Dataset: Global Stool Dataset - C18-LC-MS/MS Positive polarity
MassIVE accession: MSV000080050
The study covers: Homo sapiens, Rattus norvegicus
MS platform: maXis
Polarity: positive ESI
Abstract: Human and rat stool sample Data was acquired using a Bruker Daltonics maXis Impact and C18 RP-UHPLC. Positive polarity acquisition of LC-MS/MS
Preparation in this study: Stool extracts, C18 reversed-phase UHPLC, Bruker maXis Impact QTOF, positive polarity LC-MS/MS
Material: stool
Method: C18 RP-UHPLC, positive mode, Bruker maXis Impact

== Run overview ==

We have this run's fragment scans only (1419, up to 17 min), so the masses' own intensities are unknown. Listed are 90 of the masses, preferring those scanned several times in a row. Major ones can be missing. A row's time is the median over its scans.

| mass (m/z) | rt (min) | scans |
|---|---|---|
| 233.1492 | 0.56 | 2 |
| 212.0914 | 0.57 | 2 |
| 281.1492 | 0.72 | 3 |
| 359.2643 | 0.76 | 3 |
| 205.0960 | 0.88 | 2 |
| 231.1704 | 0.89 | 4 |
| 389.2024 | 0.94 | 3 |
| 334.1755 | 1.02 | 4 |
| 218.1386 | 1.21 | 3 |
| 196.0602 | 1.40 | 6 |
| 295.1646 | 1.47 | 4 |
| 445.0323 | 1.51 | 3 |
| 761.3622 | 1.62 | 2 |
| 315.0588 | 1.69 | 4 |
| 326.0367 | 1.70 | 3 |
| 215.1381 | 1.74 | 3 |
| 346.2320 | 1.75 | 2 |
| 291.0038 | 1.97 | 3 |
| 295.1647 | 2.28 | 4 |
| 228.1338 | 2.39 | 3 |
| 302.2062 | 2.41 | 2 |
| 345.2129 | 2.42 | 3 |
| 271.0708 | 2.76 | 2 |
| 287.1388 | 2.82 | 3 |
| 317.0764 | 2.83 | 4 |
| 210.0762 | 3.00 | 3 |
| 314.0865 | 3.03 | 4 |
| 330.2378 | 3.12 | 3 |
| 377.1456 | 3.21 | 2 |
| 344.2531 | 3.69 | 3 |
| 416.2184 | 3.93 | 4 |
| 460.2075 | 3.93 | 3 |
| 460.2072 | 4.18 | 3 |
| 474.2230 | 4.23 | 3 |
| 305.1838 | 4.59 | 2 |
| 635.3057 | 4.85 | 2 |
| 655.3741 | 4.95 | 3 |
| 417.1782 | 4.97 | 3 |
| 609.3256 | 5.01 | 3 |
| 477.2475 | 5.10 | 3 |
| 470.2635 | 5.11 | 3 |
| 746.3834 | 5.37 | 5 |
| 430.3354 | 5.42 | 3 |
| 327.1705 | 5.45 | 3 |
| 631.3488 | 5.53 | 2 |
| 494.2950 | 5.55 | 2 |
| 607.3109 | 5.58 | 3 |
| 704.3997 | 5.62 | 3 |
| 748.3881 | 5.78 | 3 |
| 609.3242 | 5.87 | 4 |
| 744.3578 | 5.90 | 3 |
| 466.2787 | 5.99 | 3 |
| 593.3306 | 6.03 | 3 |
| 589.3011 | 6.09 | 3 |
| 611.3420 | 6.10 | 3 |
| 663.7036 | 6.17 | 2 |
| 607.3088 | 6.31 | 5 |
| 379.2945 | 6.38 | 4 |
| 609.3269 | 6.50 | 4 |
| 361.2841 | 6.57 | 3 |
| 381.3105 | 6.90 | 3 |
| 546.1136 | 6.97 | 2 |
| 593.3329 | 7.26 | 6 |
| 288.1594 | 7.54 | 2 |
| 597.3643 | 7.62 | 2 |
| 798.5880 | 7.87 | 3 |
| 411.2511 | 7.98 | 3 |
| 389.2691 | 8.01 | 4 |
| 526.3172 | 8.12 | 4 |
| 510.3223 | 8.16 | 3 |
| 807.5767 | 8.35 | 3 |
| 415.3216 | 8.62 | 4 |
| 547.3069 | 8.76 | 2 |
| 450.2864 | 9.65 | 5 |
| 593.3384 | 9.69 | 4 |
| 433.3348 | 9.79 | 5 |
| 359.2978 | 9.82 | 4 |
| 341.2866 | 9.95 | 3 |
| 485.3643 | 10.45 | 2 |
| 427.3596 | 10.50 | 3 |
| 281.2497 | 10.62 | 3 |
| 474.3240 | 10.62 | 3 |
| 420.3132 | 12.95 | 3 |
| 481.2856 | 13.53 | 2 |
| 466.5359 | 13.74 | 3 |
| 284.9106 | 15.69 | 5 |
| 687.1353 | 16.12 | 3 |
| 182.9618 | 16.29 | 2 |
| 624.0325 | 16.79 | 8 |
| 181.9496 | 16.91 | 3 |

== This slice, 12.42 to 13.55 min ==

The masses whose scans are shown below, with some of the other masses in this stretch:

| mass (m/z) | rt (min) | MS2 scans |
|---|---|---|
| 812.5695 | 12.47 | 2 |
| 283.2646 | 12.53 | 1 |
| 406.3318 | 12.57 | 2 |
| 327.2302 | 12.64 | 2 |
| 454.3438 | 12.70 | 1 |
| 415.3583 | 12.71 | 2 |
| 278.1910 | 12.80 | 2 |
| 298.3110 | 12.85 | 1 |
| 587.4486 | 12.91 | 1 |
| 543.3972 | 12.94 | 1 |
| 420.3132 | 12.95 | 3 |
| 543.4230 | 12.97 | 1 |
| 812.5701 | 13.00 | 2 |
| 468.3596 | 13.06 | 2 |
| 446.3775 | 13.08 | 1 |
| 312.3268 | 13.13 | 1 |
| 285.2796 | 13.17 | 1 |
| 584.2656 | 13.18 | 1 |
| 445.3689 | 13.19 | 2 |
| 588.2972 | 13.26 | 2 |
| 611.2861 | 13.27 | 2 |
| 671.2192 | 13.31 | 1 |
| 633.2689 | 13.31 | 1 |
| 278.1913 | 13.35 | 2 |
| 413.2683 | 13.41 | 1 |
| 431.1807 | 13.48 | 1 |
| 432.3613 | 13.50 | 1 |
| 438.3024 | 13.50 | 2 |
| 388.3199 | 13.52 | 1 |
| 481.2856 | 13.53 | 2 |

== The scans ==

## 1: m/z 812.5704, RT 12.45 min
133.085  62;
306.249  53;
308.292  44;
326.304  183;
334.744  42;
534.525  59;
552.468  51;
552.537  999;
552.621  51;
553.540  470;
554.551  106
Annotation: C41H83NO12P+; most likely C41H82NO12P as [M+H]+. No structure assigned. This scan alone may not settle the call.
Peaks: 308.292 C20H38NO+; 326.304 C20H40NO2+; 534.525 C35H68NO2+; 552.468 C30H67NO5P+; 552.537 C35H70NO3+; 554.551 C35H72NO3+

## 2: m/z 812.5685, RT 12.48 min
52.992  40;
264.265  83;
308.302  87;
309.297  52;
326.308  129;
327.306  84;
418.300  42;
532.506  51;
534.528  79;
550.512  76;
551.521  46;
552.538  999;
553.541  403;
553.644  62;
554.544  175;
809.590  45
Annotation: C41H83NO12P+; most likely C41H82NO12P as [M+H]+. No structure assigned.
Peaks: 264.265 C18H34N+; 327.306 C24H39+; 532.506 C35H66NO2+; 551.521 C39H67O+

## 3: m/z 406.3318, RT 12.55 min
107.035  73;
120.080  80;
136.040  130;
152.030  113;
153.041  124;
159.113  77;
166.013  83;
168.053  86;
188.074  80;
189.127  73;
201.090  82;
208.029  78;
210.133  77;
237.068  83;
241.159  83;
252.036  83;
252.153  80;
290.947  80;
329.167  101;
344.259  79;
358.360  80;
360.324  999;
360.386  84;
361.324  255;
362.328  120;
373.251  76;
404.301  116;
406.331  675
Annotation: Best ion formula, uncertain: C25H44NO3+.
Peaks: 120.080 C8H10N+; 136.040 C7H6NO2+; 189.127 C13H17O+; 201.090 C13H13O2+; 344.259 C22H34NO2+; 360.324 C24H42NO+ (CH2O2 lost); 406.331 C25H44NO3+ precursor

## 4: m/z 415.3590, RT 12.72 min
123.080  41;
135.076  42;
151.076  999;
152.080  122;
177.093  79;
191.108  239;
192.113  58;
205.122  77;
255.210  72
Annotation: Best ion formula, uncertain: C28H47O2+. Class: Prenol lipids.
Structure candidates for C28H46O2 [M+H]+, most likely first: CC(C)=CCCC(C)CCCC(C)CCCC1(C)CCc2cc(O)c(C)c(C)c2O1 (28%); CC(C)=CCCC(C)CCCC(C)CCCC1(C)CCc2c(C)c(O)cc(C)c2O1 (13%); none of these (59%)
Peaks: 123.080 C8H11O+; 151.076 C9H11O2+; 177.093 C11H13O2+; 191.108 C12H15O2+; 205.122 C13H17O2+; 255.210 C19H27+ (C9H20O2 lost)

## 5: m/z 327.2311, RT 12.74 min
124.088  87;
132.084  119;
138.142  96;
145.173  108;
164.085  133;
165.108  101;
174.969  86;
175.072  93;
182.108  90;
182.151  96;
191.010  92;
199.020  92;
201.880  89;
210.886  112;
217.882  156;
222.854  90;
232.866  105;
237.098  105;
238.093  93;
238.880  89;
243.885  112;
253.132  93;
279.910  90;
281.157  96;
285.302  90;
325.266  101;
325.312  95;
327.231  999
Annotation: Best ion formula, uncertain: C20H32NaO2+. This scan alone may not settle the call. Some main peaks are unassigned, so the spectrum may be mixed.

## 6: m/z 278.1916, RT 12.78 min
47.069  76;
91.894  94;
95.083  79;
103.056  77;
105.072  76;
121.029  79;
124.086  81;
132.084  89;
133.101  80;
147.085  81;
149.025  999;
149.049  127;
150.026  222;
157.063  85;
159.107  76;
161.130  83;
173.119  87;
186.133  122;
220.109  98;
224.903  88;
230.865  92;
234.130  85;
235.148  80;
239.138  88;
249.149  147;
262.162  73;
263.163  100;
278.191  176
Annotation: Best ion formula, uncertain: C20H24N+. This scan alone may not settle the call.

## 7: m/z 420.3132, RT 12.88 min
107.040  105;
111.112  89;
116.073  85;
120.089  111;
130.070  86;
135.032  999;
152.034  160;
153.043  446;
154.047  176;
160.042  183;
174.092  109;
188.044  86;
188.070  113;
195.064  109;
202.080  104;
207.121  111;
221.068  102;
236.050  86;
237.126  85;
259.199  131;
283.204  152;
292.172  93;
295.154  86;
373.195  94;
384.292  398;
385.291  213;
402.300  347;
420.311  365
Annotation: Best ion formula, uncertain: C25H42NO4+. This scan alone may not settle the call.
Structure candidates for C25H41NO4 [M+H]+, most likely first: 2-hydroxy-5-(octadecanoylamino)benzoic acid, CCCCCCCCCCCCCCCCCC(=O)Nc1ccc(O)c(C(=O)O)c1 (40%); none of these (60%)
Peaks: 152.034 C7H6NO3+; 174.092 C11H12NO+; 188.070 C11H10NO2+; 195.064 C10H11O4+; 384.292 C25H38NO2+ (2 H2O lost); 402.300 C25H40NO3+ (H2O lost); 420.311 C25H42NO4+ precursor

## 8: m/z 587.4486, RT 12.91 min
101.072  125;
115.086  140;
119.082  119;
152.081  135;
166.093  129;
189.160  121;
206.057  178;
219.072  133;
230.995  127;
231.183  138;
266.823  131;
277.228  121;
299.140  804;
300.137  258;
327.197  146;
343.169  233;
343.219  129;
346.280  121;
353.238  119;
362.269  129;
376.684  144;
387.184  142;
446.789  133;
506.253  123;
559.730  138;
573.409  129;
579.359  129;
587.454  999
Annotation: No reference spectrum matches. Formula: undetermined. Small ions: 115.086 C5H11N2O+, 101.072 C4H9N2O+.

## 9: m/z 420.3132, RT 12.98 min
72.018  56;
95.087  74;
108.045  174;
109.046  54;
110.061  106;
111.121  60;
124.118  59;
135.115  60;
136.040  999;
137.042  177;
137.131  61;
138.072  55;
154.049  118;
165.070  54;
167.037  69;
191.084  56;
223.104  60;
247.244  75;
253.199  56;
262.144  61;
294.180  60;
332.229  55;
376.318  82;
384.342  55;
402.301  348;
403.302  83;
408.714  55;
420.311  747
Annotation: Likely 2-hydroxy-5-(octadecanoylamino)benzoic acid, CCCCCCCCCCCCCCCCCC(=O)Nc1ccc(O)c(C(=O)O)c1 or a close isomer (C25H41NO4, [M+H]+). This scan alone may not settle the call.
Peaks: 95.087 C7H11+; 108.045 C6H6NO+; 110.061 C6H8NO+; 135.115 C10H15+; 136.040 C7H6NO2+; 137.131 C10H17+; 154.049 C7H8NO3+; 165.070 C13H9+; 191.084 C15H11+; 247.244 C18H31+ (C7H11NO4 lost); 262.144 C15H20NO3+ (C10H22O lost); 376.318 C24H42NO2+ (CO2 lost); 402.301 C25H40NO3+ (H2O lost); 420.311 C25H42NO4+ precursor

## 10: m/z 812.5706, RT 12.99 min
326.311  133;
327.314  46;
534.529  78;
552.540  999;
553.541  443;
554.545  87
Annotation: C41H83NO12P+; most likely C41H82NO12P as [M+H]+. No structure assigned.

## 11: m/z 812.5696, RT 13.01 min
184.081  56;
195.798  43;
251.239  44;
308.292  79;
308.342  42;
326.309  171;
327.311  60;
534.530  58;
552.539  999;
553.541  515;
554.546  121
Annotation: C41H83NO12P+; most likely C41H82NO12P as [M+H]+. No structure assigned.
Peaks: 184.081 C5H14NO6+; 251.239 C17H31O+; 308.292 C20H38NO+

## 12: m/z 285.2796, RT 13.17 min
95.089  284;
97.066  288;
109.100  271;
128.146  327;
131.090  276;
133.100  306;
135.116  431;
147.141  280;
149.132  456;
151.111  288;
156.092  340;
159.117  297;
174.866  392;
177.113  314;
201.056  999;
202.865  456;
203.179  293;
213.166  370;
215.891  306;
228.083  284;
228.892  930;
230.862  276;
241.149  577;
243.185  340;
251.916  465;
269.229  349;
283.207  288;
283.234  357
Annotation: Best ion formula, uncertain: C18H37O2+. This scan alone may not settle the call. Some main peaks are unassigned, so the spectrum may be mixed.

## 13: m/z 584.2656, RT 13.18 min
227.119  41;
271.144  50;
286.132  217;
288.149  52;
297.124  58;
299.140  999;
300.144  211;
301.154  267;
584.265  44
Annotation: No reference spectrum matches. Candidate ion formulas, none certain: C23H42N3O14+ 0.38.

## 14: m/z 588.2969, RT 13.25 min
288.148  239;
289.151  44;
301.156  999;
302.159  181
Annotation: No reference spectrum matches. Candidate ion formulas, none certain: C35H42NO7+ 0.13.

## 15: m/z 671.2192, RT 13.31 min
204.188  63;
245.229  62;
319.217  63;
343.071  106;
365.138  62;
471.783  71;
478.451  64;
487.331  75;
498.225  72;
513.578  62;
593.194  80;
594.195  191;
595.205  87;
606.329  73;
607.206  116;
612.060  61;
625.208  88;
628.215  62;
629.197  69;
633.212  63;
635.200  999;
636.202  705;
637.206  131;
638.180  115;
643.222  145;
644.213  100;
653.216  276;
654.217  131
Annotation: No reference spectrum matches. Formula: undetermined. Losses from the precursor: CO to 643.222, 2 H2O to 635.200, CH2O2 + H2O to 607.206.

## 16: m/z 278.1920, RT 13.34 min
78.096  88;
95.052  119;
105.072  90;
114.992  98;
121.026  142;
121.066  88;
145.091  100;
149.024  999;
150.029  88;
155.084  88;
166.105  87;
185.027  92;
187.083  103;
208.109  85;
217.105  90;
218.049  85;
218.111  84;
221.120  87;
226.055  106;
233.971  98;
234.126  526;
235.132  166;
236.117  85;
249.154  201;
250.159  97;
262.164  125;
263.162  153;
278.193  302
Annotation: Best ion formula, uncertain: C20H24N+. This scan alone may not settle the call. Some main peaks are unassigned, so the spectrum may be mixed.

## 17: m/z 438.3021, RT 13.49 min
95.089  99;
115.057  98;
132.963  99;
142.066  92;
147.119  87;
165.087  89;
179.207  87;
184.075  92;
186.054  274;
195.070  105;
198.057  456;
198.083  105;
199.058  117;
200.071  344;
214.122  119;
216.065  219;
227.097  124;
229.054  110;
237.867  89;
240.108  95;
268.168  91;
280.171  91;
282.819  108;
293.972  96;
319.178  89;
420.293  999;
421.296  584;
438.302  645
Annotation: The ion is C28H40NO3+. This scan alone may not settle the call.
Peaks: 142.066 C10H8N+; 184.075 C12H10NO+; 186.054 C11H8NO2+; 198.057 C12H8NO2+; 200.071 C12H10NO2+; 214.122 C14H16NO+; 216.065 C12H10NO3+; 268.168 C18H22NO+ (C10H18O2 lost); 280.171 C19H22NO+ (C9H18O2 lost); 420.293 C28H38NO2+ (H2O lost); 438.302 C28H40NO3+ precursor

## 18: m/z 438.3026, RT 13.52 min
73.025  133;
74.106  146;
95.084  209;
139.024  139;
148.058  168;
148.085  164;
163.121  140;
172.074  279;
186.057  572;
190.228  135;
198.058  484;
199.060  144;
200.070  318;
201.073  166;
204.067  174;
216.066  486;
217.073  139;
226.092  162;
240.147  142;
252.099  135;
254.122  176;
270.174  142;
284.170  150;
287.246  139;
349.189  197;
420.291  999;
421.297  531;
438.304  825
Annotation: Best ion formula, uncertain: C28H40NO3+. This scan alone may not settle the call.

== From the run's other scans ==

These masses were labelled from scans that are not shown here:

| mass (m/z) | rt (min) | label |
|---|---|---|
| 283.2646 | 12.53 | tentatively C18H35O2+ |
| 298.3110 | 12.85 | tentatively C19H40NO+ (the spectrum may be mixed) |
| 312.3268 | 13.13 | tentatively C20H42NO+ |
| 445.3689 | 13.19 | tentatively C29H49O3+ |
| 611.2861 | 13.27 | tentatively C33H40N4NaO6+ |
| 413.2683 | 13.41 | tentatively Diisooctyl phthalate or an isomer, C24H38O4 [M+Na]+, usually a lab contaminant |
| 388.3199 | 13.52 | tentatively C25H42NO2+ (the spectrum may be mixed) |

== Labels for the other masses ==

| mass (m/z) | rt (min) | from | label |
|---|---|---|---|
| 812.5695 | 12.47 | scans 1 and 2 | probably C41H82NO12P [M+H]+ |
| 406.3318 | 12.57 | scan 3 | tentatively C25H44NO3+ |
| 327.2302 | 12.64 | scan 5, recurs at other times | tentatively C20H32NaO2+ (the spectrum may be mixed) (perhaps background, or a peak's tail) |
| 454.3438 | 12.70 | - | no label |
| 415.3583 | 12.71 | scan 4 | tentatively C28H47O2+ |
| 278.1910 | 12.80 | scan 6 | tentatively C20H24N+ |
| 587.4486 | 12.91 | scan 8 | no label |
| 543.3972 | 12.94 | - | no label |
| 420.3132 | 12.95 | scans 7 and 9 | likely 2-hydroxy-5-(octadecanoylamino)benzoic acid or an isomer, C25H41NO4 [M+H]+ |
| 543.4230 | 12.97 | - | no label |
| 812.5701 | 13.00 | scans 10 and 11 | probably C41H82NO12P [M+H]+ |
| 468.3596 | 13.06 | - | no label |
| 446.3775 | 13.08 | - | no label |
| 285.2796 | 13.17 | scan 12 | tentatively C18H37O2+ (the spectrum may be mixed) |
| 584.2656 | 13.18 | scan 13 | no label |
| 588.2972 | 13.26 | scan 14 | no label |
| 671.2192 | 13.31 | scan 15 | no label |
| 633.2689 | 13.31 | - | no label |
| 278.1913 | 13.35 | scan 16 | tentatively C20H24N+ (the spectrum may be mixed) |
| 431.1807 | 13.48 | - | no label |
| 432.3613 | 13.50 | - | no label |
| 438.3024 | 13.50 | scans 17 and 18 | probably C28H40NO3+ |
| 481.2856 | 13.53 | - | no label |